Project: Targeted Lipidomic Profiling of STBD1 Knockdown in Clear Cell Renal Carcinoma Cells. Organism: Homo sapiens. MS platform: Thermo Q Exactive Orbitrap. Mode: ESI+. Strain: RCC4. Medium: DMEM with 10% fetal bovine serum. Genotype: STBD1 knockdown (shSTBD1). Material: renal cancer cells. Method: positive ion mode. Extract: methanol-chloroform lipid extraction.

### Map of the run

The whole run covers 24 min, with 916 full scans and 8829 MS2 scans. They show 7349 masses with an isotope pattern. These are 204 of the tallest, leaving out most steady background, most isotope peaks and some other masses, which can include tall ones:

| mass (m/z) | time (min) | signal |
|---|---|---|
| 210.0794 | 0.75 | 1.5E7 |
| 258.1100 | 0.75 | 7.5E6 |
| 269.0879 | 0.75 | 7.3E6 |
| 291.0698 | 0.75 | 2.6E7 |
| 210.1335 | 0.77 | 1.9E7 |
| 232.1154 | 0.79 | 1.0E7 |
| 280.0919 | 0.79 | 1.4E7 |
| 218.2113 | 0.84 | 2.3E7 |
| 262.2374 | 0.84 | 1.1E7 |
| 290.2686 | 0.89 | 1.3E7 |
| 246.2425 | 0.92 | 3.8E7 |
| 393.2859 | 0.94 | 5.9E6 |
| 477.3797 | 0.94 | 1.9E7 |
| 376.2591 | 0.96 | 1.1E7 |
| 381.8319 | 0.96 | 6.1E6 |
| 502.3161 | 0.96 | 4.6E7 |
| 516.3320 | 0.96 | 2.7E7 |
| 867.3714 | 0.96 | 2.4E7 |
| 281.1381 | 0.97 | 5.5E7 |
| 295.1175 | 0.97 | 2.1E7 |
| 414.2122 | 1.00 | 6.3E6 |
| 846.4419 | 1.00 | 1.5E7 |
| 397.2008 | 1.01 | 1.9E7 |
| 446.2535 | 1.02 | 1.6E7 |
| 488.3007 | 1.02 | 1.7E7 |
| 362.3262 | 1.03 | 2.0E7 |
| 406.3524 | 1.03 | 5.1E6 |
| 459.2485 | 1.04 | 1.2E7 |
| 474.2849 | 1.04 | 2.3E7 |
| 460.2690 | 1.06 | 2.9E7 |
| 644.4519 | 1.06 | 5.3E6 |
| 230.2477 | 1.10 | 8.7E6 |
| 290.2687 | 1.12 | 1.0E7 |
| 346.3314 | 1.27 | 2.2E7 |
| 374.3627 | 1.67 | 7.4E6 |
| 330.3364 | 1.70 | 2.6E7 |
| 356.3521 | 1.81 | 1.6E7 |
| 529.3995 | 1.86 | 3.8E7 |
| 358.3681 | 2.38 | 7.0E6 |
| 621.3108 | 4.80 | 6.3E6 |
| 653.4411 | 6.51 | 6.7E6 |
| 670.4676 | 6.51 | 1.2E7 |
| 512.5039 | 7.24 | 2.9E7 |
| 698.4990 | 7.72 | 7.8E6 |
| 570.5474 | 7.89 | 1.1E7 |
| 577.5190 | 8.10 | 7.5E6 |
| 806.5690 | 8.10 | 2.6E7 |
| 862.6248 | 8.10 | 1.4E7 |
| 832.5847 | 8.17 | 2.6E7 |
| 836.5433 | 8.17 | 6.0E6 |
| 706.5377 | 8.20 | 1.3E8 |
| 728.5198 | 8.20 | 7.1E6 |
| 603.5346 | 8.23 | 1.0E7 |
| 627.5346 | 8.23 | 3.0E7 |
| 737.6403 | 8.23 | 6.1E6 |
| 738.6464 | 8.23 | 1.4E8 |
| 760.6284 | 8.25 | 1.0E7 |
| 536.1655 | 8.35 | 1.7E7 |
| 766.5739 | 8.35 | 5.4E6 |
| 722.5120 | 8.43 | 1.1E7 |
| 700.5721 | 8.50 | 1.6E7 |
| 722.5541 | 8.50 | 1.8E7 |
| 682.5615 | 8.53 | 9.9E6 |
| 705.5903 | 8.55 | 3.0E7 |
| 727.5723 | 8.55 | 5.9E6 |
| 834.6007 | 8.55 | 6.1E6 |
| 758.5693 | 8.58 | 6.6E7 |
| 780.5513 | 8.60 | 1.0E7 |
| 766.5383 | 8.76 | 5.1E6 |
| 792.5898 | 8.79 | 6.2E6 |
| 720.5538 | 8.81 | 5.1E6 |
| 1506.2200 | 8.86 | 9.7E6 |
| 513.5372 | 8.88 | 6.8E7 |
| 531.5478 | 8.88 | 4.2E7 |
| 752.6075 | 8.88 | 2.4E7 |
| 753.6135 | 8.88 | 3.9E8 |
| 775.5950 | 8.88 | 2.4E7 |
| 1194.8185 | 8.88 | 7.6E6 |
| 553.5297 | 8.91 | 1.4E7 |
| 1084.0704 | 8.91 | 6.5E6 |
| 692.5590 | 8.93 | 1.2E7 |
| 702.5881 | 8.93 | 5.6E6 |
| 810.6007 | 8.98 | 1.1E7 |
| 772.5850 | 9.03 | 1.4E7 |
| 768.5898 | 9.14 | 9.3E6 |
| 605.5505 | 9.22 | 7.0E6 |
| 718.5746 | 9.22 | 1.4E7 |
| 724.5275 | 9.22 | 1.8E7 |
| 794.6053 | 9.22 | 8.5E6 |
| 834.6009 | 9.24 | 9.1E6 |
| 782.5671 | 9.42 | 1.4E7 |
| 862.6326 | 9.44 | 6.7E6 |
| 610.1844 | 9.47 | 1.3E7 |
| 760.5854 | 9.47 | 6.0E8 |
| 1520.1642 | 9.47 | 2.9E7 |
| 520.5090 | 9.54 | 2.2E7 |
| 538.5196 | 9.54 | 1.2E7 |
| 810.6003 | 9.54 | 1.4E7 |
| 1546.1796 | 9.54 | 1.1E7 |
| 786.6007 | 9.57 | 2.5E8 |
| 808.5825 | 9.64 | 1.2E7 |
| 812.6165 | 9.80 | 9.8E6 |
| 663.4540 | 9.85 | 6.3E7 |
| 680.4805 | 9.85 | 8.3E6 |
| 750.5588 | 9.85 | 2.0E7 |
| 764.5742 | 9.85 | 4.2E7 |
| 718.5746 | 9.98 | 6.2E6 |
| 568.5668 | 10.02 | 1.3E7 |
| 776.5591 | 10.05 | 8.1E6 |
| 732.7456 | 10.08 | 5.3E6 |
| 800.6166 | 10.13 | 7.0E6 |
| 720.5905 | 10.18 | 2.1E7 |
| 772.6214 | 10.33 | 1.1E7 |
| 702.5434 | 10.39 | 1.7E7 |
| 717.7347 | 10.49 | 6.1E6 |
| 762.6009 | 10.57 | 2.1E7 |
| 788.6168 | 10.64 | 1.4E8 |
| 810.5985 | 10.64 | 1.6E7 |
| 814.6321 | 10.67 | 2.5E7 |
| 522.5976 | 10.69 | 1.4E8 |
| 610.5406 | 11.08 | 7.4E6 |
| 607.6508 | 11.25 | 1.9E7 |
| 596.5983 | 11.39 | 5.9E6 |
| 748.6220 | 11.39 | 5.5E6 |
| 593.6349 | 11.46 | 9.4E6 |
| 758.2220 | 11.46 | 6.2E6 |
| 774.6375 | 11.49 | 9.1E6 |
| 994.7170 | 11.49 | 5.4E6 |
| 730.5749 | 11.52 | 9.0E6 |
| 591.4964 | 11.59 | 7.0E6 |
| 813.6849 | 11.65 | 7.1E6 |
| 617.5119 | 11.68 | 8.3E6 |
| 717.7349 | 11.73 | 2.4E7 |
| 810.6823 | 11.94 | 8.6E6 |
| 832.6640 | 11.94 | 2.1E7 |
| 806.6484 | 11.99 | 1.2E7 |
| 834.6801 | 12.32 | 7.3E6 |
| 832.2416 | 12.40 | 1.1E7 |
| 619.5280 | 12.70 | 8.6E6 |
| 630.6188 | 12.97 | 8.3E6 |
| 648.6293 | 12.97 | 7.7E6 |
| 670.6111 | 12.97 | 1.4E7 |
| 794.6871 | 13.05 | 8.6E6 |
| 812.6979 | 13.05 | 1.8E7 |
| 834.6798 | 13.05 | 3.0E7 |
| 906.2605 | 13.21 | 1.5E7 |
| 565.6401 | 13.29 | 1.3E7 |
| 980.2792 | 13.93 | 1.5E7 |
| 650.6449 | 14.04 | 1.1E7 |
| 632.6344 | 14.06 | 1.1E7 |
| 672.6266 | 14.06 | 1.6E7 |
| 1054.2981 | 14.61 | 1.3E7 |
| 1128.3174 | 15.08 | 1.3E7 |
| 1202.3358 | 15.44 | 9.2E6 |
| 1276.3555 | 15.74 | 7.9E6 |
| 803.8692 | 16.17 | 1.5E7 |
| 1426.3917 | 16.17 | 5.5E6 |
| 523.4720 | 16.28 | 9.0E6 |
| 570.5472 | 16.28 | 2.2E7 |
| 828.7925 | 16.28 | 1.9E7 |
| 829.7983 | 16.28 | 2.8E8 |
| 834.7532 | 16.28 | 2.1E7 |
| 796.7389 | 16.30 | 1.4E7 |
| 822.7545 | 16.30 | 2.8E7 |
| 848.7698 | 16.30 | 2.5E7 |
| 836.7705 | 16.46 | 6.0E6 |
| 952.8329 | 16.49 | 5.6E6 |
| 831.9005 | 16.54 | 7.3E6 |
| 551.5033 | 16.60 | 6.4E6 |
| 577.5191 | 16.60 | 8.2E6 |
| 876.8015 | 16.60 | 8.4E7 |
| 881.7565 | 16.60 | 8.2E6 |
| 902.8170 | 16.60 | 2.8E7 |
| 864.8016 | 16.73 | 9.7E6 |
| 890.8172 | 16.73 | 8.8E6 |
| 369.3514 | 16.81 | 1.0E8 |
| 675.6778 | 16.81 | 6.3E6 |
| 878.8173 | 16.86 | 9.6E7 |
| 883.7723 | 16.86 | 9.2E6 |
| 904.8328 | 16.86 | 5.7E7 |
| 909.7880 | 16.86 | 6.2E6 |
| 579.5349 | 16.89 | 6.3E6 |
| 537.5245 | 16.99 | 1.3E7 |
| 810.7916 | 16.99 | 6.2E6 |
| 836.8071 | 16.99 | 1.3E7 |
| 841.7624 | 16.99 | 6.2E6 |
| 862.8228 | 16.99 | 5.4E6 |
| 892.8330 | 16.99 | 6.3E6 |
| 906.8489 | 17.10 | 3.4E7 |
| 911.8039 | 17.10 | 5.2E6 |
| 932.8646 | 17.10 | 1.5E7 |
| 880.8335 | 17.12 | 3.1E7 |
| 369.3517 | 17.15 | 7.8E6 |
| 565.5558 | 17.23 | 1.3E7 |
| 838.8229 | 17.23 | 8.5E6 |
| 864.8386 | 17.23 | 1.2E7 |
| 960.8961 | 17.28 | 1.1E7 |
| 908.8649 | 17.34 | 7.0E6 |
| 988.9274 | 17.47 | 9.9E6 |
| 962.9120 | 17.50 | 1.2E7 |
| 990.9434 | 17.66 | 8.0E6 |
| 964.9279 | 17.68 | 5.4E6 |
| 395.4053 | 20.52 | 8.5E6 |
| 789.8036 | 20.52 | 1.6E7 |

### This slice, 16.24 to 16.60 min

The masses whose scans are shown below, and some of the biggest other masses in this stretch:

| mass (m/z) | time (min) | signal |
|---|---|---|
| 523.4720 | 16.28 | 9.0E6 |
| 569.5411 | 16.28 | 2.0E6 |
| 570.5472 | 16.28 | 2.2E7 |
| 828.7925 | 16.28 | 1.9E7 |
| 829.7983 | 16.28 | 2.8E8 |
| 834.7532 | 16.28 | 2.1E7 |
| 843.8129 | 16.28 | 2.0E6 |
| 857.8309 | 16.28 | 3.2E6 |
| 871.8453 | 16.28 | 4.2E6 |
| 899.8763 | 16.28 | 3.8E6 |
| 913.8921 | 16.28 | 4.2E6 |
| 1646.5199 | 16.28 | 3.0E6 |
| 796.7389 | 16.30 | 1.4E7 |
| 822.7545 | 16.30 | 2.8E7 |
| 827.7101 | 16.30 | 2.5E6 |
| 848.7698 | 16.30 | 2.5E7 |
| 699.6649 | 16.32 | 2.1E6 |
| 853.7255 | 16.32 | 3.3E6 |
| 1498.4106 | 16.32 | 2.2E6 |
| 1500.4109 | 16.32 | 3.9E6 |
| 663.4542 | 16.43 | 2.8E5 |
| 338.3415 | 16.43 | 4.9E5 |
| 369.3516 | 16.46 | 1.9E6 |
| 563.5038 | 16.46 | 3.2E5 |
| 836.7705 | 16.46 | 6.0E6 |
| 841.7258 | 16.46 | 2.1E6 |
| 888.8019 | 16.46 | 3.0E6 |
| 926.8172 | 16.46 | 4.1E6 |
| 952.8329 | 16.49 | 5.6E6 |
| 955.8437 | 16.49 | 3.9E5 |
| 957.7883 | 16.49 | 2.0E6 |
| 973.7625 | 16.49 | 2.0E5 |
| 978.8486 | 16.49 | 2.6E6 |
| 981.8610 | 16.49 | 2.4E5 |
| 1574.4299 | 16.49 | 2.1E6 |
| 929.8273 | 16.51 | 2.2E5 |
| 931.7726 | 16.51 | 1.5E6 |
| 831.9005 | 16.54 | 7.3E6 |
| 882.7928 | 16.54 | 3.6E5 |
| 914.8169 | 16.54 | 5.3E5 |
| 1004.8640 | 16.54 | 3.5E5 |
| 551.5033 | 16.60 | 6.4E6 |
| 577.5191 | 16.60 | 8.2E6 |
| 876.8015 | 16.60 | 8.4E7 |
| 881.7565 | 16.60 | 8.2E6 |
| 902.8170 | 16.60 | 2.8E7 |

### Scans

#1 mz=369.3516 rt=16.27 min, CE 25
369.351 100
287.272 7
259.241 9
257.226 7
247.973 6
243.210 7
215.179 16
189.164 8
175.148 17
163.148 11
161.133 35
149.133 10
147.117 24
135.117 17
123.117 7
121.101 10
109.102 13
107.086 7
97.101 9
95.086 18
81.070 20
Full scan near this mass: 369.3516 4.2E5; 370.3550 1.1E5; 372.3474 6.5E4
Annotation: The ion is C27H45+. Class: Steroids and steroid derivatives.
Annotated peaks: 81.070 = C6H9+ | 95.086 = C7H11+ | 97.101 = C7H13+ | 107.086 = C8H11+ | 109.102 = C8H13+ | 121.101 = C9H13+ | 123.117 = C9H15+ | 135.117 = C10H15+ | 147.117 = C11H15+ | 149.133 = C11H17+ | 161.133 = C12H17+ | 163.148 = C12H19+ | 189.164 = C14H21+ | 369.351 = C27H45+ precursor
Chance of each structure: Cholestan-3-One, CC(C)CCCC(C)C1CCC2C3CCC4CC(=O)CCC4(C)C3CCC12C as [M+H-H2O]+, p=14% | 5-beta-cholestan-3-beta,6-beta-diol, CC(C)CCCC(C)C1CCC2C3CC(O)C4CC(O)CCC4(C)C3CCC12C as [M+H-2H2O]+, p=5% | CC(C)CCCC(C)C1CCC2C3CCC4CC(O)CC(O)C4(C)C3CCC12C as [M+H-2H2O]+, p=5% | 5alpha-Hydroxycholesterol, CC(C)CCCC(C)C1CCC2C3CCC4(O)CC(O)CCC4(C)C3CCC12C as [M+H-2H2O]+, p=3% | 5beta-cholestane-3alpha,7alpha-diol, CC(C)CCCC(C)C1CCC2C3C(O)CC4CC(O)CCC4(C)C3CCC12C as [M+H-2H2O]+, p=3% | other, p=70%

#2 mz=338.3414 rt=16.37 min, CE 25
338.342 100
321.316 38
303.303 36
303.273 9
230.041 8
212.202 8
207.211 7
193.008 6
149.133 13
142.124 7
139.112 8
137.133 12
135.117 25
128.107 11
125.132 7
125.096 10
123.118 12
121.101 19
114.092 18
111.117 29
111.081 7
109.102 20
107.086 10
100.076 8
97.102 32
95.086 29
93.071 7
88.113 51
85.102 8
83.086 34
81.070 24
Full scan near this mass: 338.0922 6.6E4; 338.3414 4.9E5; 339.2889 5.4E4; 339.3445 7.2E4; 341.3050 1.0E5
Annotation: Ion C22H44NO+, likely [M+H]+ of C22H43NO; structure open.
Annotated peaks: 81.070 = C6H9+ | 83.086 = C6H11+ | 85.102 = C6H13+ | 88.113 = C5H14N+ | 93.071 = C7H9+ | 95.086 = C7H11+ | 97.102 = C7H13+ | 100.076 = C5H10NO+ | 107.086 = C8H11+ | 109.102 = C8H13+ | 111.081 = C7H11O+ | 111.117 = C8H15+ | 114.092 = C6H12NO+ | 121.101 = C9H13+ | 123.118 = C9H15+ | 125.096 = C8H13O+ | 125.132 = C9H17+ | 128.107 = C7H14NO+ | 135.117 = C10H15+ | 137.133 = C10H17+ | 139.112 = C9H15O+ | 142.124 = C8H16NO+ | 149.133 = C11H17+ | 212.202 = C13H26NO+ | 338.342 = C22H44NO+ precursor

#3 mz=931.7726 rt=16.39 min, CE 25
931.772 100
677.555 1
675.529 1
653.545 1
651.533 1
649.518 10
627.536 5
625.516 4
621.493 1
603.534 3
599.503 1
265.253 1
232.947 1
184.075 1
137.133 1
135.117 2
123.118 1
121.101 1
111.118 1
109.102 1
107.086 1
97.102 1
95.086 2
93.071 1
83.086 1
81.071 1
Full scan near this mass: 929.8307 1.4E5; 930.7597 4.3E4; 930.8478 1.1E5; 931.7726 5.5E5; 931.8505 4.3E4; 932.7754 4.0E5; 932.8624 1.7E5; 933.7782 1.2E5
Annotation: The ion is C59H104NaO6+. Class: Glycerolipids.
Annotated peaks: 81.071 = C6H9+ | 83.086 = C6H11+ | 93.071 = C7H9+ | 95.086 = C7H11+ | 97.102 = C7H13+ | 107.086 = C8H11+ | 109.102 = C8H13+ | 111.118 = C8H15+ | 121.101 = C9H13+ | 123.118 = C9H15+ | 135.117 = C10H15+ | 137.133 = C10H17+ | 265.253 = C18H33O+ | 599.503 = C37H68NaO4+ | 603.534 = C37H72NaO4+ | 677.555 = C45H73O4+ | 931.772 = C59H104NaO6+ precursor

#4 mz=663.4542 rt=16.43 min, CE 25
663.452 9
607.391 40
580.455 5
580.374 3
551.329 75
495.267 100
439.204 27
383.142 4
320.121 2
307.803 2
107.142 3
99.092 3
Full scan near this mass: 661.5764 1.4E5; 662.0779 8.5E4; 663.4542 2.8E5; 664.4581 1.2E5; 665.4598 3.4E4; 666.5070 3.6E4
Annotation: [M+H]+ of C42H63O4P, probably Tris(2,4-di-tert-butylphenyl)phosphate, CC(C)(C)c1ccc(OP(=O)(Oc2ccc(C(C)(C)C)cc2C(C)(C)C)Oc2ccc(C(C)(C)C)cc2C(C)(C)C)c(C(C)(C)C)c1.

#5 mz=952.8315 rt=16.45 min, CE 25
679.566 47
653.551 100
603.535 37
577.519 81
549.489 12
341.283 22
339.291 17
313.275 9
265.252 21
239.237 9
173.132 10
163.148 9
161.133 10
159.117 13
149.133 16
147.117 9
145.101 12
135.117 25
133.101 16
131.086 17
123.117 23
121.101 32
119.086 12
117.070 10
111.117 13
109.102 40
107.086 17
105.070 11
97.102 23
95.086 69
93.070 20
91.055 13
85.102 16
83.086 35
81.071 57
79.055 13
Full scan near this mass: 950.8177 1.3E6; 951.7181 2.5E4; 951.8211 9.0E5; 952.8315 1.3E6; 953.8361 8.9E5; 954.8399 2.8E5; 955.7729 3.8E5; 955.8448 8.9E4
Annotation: Level 3: TG 58:6 | C61H106O6 | [M+NH4]+.
Annotated peaks: 79.055 = C6H7+ | 81.071 = C6H9+ | 83.086 = C6H11+ | 85.102 = C6H13+ | 91.055 = C7H7+ | 93.070 = C7H9+ | 95.086 = C7H11+ | 97.102 = C7H13+ | 105.070 = C8H9+ | 107.086 = C8H11+ | 109.102 = C8H13+ | 111.117 = C8H15+ | 117.070 = C9H9+ | 119.086 = C9H11+ | 121.101 = C9H13+ | 123.117 = C9H15+ | 131.086 = C10H11+ | 133.101 = C10H13+ | 135.117 = C10H15+ | 145.101 = C11H13+ | 147.117 = C11H15+ | 149.133 = C11H17+ | 159.117 = C12H15+ | 161.133 = C12H17+ | 163.148 = C12H19+ | 173.132 = C13H17+ | 313.275 = C19H37O3+ | 339.291 = C21H39O3+

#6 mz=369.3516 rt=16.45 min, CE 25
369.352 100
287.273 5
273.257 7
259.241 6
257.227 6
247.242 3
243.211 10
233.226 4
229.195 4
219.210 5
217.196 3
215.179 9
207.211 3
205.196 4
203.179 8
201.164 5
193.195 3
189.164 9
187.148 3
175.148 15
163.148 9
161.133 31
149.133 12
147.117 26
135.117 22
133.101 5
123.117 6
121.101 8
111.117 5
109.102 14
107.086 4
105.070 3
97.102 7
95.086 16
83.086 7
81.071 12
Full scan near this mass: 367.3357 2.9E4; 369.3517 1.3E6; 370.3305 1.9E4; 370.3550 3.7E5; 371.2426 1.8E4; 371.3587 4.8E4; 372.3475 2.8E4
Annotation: Tentatively 5-beta-cholestan-3-beta,6-beta-diol, CC(C)CCCC(C)C1CCC2C3CC(O)C4CC(O)CCC4(C)C3CCC12C or a related isomer (C27H48O2, [M+H-2H2O]+). Class: Steroids and steroid derivatives.
Annotated peaks: 81.071 = C6H9+ | 83.086 = C6H11+ | 95.086 = C7H11+ | 97.102 = C7H13+ | 105.070 = C8H9+ | 107.086 = C8H11+ | 109.102 = C8H13+ | 111.117 = C8H15+ | 121.101 = C9H13+ | 123.117 = C9H15+ | 133.101 = C10H13+ | 135.117 = C10H15+ | 147.117 = C11H15+ | 149.133 = C11H17+ | 161.133 = C12H17+ | 163.148 = C12H19+ | 175.148 = C13H19+ | 187.148 = C14H19+ | 189.164 = C14H21+ | 201.164 = C15H21+ | 205.196 = C15H25+ | 207.211 = C15H27+ | 217.196 = C16H25+ | 229.195 = C17H25+ | 369.352 = C27H45+ precursor

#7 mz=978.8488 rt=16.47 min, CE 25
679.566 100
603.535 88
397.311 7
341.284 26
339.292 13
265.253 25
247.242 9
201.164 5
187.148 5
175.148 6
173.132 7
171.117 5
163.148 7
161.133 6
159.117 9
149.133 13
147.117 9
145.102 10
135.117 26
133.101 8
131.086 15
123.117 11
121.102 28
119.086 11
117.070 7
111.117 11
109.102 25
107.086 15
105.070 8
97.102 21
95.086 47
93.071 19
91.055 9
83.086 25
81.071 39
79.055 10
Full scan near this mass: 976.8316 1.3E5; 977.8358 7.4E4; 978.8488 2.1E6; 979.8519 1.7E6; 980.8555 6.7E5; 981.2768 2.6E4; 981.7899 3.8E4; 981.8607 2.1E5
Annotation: triacylglycerol; TG 60:7; C63H108O6; [M+NH4]+. Only the total of carbons and double bonds is known.
Annotated peaks: 79.055 = C6H7+ | 81.071 = C6H9+ | 83.086 = C6H11+ | 91.055 = C7H7+ | 93.071 = C7H9+ | 95.086 = C7H11+ | 97.102 = C7H13+ | 105.070 = C8H9+ | 107.086 = C8H11+ | 109.102 = C8H13+ | 111.117 = C8H15+ | 117.070 = C9H9+ | 119.086 = C9H11+ | 121.102 = C9H13+ | 123.117 = C9H15+ | 131.086 = C10H11+ | 133.101 = C10H13+ | 135.117 = C10H15+ | 145.102 = C11H13+ | 147.117 = C11H15+ | 149.133 = C11H17+ | 159.117 = C12H15+ | 161.133 = C12H17+ | 163.148 = C12H19+ | 171.117 = C13H15+ | 173.132 = C13H17+ | 175.148 = C13H19+ | 187.148 = C14H19+ | 201.164 = C15H21+ | 339.292 = C21H39O3+ | 397.311 = C27H41O2+

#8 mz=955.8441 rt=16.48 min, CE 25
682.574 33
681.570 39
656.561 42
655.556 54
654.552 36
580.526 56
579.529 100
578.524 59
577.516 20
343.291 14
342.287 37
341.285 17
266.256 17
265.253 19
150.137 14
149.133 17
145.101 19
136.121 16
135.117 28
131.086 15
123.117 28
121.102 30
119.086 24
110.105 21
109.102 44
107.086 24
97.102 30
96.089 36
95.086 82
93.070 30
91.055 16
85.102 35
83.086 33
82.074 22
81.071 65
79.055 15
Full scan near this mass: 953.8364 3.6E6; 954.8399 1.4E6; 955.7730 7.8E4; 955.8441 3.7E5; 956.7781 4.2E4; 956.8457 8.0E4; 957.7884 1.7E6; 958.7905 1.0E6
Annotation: The ion is C60H111N2O6+. Another ion of the same compound would help confirm this.
Annotated peaks: 79.055 = C6H7+ | 81.071 = C6H9+ | 83.086 = C6H11+ | 85.102 = C6H13+ | 91.055 = C7H7+ | 93.070 = C7H9+ | 95.086 = C7H11+ | 97.102 = C7H13+ | 107.086 = C8H11+ | 109.102 = C8H13+ | 119.086 = C9H11+ | 121.102 = C9H13+ | 123.117 = C9H15+ | 131.086 = C10H11+ | 135.117 = C10H15+ | 145.101 = C11H13+ | 149.133 = C11H17+ | 341.285 = C24H37O+ | 577.516 = C32H69N2O6+ | 579.529 = C39H67N2O+ | 655.556 = C42H73NO4+• | 681.570 = C44H75NO4+•

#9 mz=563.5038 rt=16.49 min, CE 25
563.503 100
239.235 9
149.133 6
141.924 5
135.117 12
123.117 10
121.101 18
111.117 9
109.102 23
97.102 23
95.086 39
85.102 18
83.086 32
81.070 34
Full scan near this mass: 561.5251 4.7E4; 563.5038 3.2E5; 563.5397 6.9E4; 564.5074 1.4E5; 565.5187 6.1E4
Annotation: Formula only (level 4): ion C36H67O4+; adduct uncertain.
Annotated peaks: 81.070 = C6H9+ | 83.086 = C6H11+ | 85.102 = C6H13+ | 95.086 = C7H11+ | 97.102 = C7H13+ | 109.102 = C8H13+ | 111.117 = C8H15+ | 121.101 = C9H13+ | 123.117 = C9H15+ | 135.117 = C10H15+ | 149.133 = C11H17+ | 563.503 = C36H67O4+ precursor

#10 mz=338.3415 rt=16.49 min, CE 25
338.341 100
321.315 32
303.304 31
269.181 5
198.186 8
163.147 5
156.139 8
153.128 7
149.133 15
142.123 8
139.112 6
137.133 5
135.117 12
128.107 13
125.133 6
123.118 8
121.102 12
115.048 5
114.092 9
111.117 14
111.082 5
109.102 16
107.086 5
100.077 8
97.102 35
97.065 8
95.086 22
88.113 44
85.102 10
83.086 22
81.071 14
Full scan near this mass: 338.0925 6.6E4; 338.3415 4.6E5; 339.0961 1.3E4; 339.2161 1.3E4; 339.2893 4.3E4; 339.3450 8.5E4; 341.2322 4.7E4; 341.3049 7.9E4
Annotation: Ion C22H44NO+, likely [M+H]+ of C22H43NO; structure open. Class: Fatty Acyls.
Annotated peaks: 81.071 = C6H9+ | 83.086 = C6H11+ | 85.102 = C6H13+ | 88.113 = C5H14N+ | 95.086 = C7H11+ | 97.065 = C6H9O+ | 97.102 = C7H13+ | 100.077 = C5H10NO+ | 107.086 = C8H11+ | 109.102 = C8H13+ | 111.082 = C7H11O+ | 111.117 = C8H15+ | 114.092 = C6H12NO+ | 121.102 = C9H13+ | 123.118 = C9H15+ | 125.133 = C9H17+ | 128.107 = C7H14NO+ | 135.117 = C10H15+ | 137.133 = C10H17+ | 139.112 = C9H15O+ | 142.123 = C8H16NO+ | 149.133 = C11H17+ | 153.128 = C10H17O+ | 156.139 = C9H18NO+ | 198.186 = C12H24NO+ | 338.341 = C22H44NO+ precursor

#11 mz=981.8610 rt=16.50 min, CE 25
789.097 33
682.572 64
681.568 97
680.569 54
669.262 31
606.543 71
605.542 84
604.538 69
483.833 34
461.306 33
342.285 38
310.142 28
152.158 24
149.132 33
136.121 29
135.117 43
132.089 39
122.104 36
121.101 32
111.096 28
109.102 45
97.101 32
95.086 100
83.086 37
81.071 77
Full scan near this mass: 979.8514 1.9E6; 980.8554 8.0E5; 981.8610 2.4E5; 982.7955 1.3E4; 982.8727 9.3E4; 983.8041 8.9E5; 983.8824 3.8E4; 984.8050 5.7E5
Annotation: Best ion formula, uncertain: C62H113N2O6+. Another ion of the same compound would help confirm this.
Annotated peaks: 81.071 = C6H9+ | 83.086 = C6H11+ | 95.086 = C7H11+ | 97.101 = C7H13+ | 109.102 = C8H13+ | 121.101 = C9H13+ | 135.117 = C10H15+ | 149.132 = C11H17+ | 310.142 = C16H22O6+• | 461.306 = C31H41O3+ | 605.542 = C41H69N2O+

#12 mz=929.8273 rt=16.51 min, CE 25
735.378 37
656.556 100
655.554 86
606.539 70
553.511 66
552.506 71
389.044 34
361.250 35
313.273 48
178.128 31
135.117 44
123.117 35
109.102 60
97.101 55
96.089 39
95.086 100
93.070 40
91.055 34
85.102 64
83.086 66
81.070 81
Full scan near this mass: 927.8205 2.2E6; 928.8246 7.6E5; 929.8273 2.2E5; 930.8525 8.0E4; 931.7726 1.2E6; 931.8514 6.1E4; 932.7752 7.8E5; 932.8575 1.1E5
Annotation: The ion is C58H109N2O6+. Another ion of the same compound would help confirm this.
Annotated peaks: 81.070 = C6H9+ | 83.086 = C6H11+ | 85.102 = C6H13+ | 91.055 = C7H7+ | 93.070 = C7H9+ | 95.086 = C7H11+ | 97.101 = C7H13+ | 109.102 = C8H13+ | 123.117 = C9H15+ | 135.117 = C10H15+ | 361.250 = C21H33N2O3+ | 553.511 = C37H65N2O+

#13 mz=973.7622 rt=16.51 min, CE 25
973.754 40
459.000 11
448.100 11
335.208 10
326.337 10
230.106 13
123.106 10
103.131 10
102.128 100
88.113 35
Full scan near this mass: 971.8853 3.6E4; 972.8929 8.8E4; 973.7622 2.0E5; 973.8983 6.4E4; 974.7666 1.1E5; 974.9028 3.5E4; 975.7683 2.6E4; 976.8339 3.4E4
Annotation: Elutes with scan 5, and together they fit one molecule, C61H106O6, as [M+NH4]+ there and [M+K]+ here. So this ion is probably C61H106KO6+.

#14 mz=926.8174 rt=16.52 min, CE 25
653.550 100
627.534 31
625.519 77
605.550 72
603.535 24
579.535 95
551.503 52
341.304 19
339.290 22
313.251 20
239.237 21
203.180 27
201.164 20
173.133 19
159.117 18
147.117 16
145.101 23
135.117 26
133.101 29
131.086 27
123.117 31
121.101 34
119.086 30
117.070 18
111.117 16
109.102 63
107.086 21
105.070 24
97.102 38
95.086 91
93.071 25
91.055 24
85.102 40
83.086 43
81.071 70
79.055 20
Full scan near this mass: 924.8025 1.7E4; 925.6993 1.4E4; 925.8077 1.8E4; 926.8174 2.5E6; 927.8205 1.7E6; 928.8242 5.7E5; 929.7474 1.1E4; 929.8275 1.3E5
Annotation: Lipid: TG 56:5 (C59H104O6, [M+NH4]+).
Annotated peaks: 79.055 = C6H7+ | 81.071 = C6H9+ | 83.086 = C6H11+ | 85.102 = C6H13+ | 91.055 = C7H7+ | 93.071 = C7H9+ | 95.086 = C7H11+ | 97.102 = C7H13+ | 105.070 = C8H9+ | 107.086 = C8H11+ | 109.102 = C8H13+ | 111.117 = C8H15+ | 117.070 = C9H9+ | 119.086 = C9H11+ | 121.101 = C9H13+ | 123.117 = C9H15+ | 131.086 = C10H11+ | 133.101 = C10H13+ | 135.117 = C10H15+ | 145.101 = C11H13+ | 147.117 = C11H15+ | 159.117 = C12H15+ | 173.133 = C13H17+ | 201.164 = C15H21+ | 203.180 = C15H23+ | 339.290 = C21H39O3+

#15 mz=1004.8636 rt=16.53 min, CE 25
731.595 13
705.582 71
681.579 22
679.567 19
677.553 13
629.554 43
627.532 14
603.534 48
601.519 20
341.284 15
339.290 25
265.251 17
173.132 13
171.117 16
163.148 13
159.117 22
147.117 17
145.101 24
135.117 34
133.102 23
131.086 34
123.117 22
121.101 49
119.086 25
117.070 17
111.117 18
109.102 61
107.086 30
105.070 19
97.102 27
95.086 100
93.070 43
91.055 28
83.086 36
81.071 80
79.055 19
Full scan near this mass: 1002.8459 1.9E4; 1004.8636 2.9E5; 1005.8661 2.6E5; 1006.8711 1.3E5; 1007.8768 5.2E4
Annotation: [M+NH4]+ of TG 62:8, C65H110O6 (rule-based lipid annotation).
Annotated peaks: 79.055 = C6H7+ | 81.071 = C6H9+ | 83.086 = C6H11+ | 91.055 = C7H7+ | 93.070 = C7H9+ | 95.086 = C7H11+ | 97.102 = C7H13+ | 105.070 = C8H9+ | 107.086 = C8H11+ | 109.102 = C8H13+ | 111.117 = C8H15+ | 117.070 = C9H9+ | 119.086 = C9H11+ | 121.101 = C9H13+ | 123.117 = C9H15+ | 131.086 = C10H11+ | 133.102 = C10H13+ | 135.117 = C10H15+ | 145.101 = C11H13+ | 147.117 = C11H15+ | 159.117 = C12H15+ | 173.132 = C13H17+ | 629.554 = C41H73O4+ | 677.553 = C45H73O4+

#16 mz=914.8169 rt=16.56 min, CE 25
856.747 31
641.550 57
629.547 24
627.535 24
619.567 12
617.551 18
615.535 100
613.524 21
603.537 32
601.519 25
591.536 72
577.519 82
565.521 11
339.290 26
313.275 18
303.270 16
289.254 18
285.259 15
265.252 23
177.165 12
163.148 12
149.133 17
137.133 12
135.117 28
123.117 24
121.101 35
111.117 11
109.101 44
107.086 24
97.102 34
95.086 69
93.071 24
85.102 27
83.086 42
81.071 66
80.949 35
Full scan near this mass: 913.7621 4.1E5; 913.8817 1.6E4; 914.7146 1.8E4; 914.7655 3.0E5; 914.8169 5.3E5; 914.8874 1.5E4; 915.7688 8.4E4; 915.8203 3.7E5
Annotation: triacylglycerol; TG 55:4; C58H104O6; [M+NH4]+. Only the total of carbons and double bonds is known.
Annotated peaks: 81.071 = C6H9+ | 83.086 = C6H11+ | 85.102 = C6H13+ | 93.071 = C7H9+ | 95.086 = C7H11+ | 97.102 = C7H13+ | 107.086 = C8H11+ | 109.101 = C8H13+ | 111.117 = C8H15+ | 121.101 = C9H13+ | 123.117 = C9H15+ | 135.117 = C10H15+ | 137.133 = C10H17+ | 149.133 = C11H17+ | 163.148 = C12H19+ | 177.165 = C13H21+ | 285.259 = C21H33+ | 289.254 = C20H33O+ | 303.270 = C21H35O+ | 313.275 = C19H37O3+ | 339.290 = C21H39O3+ | 565.521 = C36H69O4+ | 591.536 = C38H71O4+ | 603.537 = C39H71O4+

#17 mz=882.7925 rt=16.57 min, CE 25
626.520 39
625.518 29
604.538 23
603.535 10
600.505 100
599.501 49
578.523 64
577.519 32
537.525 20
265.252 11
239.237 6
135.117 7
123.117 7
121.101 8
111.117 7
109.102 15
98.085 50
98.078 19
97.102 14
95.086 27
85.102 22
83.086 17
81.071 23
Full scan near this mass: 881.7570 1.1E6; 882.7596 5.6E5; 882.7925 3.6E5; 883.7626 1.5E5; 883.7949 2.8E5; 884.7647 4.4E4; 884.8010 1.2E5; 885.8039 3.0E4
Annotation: Low-mass fragments fit 135.117 C10H15+, 123.117 C9H15+, 121.101 C9H13+, 111.117 C8H15+, 109.102 C8H13+, 97.102 C7H13+, 95.086 C7H11+, 85.102 C6H13+, 83.086 C6H11+, 81.071 C6H9+. The spectrum may be mixed.

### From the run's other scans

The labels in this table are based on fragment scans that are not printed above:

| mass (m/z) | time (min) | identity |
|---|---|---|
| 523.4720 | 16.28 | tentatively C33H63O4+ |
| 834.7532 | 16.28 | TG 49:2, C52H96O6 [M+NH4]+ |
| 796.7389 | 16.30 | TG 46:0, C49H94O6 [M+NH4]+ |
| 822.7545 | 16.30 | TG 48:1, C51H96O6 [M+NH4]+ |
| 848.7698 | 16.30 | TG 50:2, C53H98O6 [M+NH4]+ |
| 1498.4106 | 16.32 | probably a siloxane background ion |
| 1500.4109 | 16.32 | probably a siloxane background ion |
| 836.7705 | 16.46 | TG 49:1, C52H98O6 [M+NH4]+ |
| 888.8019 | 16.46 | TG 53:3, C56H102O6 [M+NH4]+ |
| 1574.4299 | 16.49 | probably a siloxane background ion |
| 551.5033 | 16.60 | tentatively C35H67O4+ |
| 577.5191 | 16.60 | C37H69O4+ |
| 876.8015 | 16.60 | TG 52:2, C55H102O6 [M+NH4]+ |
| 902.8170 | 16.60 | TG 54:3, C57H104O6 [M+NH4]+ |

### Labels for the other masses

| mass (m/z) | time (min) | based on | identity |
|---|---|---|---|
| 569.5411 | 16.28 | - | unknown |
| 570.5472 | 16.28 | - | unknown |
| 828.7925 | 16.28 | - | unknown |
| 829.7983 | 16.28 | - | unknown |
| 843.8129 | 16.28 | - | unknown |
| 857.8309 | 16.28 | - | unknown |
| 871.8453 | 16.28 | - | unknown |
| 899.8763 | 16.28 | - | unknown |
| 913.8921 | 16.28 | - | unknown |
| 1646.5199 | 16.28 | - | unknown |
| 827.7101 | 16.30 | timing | probably [M+Na]+ of the molecule that gives 822.7545 (TG 48:1) |
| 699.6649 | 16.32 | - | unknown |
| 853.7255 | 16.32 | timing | probably [M+Na]+ of the molecule that gives 848.7698 (TG 50:2) |
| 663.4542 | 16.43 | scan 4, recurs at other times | likely Tris(2,4-di-tert-butylphenyl)phosphate, C42H63O4P [M+H]+, usually a lab contaminant (perhaps background, or a peak's tail) |
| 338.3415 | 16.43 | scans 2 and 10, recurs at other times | probably C22H43NO [M+H]+ (perhaps background, or a peak's tail) |
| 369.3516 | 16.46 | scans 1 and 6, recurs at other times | tentatively 5-beta-cholestan-3-beta,6-beta-diol or an isomer, C27H48O2 [M+H-2H2O]+ (perhaps background, or a peak's tail) |
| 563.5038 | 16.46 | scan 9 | C36H67O4+ |
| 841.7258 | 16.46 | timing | probably [M+Na]+ of the molecule that gives 836.7705 (TG 49:1) |
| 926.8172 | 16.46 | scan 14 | TG 56:5, C59H104O6 [M+NH4]+ |
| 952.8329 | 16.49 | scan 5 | TG 58:6, C61H106O6 [M+NH4]+ |
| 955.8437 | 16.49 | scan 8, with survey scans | probably an isotope peak of 952.8329, and not the ion that its scan alone suggests |
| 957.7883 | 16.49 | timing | probably [M+Na]+ of the molecule that gives 952.8329 (TG 58:6) |
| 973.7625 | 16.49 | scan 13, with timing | probably [M+K]+ of the molecule that gives 952.8329 (TG 58:6) |
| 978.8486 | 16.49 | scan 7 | TG 60:7, C63H108O6 [M+NH4]+ |
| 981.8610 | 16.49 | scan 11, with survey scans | probably an isotope peak of 978.8486, and not the ion that its scan alone suggests |
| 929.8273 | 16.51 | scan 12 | probably C58H109N2O6+ |
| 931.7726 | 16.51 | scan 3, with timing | probably [M+Na]+ of the molecule that gives 926.8172 (TG 56:5) |
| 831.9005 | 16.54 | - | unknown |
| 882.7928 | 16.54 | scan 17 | unknown |
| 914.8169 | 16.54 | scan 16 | TG 55:4, C58H104O6 [M+NH4]+ |
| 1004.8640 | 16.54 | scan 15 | TG 62:8, C65H110O6 [M+NH4]+ |
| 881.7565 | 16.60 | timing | probably [M+Na]+ of the molecule that gives 876.8015 (TG 52:2) |

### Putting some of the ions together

- At 16.30 min, 2 masses probably come from one molecule, TG 48:1 (C51H96O6): 822.7545 [M+NH4]+ and 827.7101 [M+Na]+.
- At 16.30 min, 2 masses probably come from one molecule, TG 50:2 (C53H98O6): 848.7698 [M+NH4]+ and 853.7255 [M+Na]+.
- At 16.46 min, 2 masses probably come from one molecule, TG 56:5 (C59H104O6): 926.8172 [M+NH4]+ and 931.7726 [M+Na]+.
- At 16.46 min, 2 masses probably come from one molecule, TG 49:1 (C52H98O6): 836.7705 [M+NH4]+ and 841.7258 [M+Na]+.
- At 16.49 min, 3 masses probably come from one molecule, TG 58:6 (C61H106O6): 952.8329 [M+NH4]+, 957.7883 [M+Na]+ and 973.7625 [M+K]+.
- At 16.60 min, 2 masses probably come from one molecule, TG 52:2 (C55H102O6): 876.8015 [M+NH4]+ and 881.7565 [M+Na]+.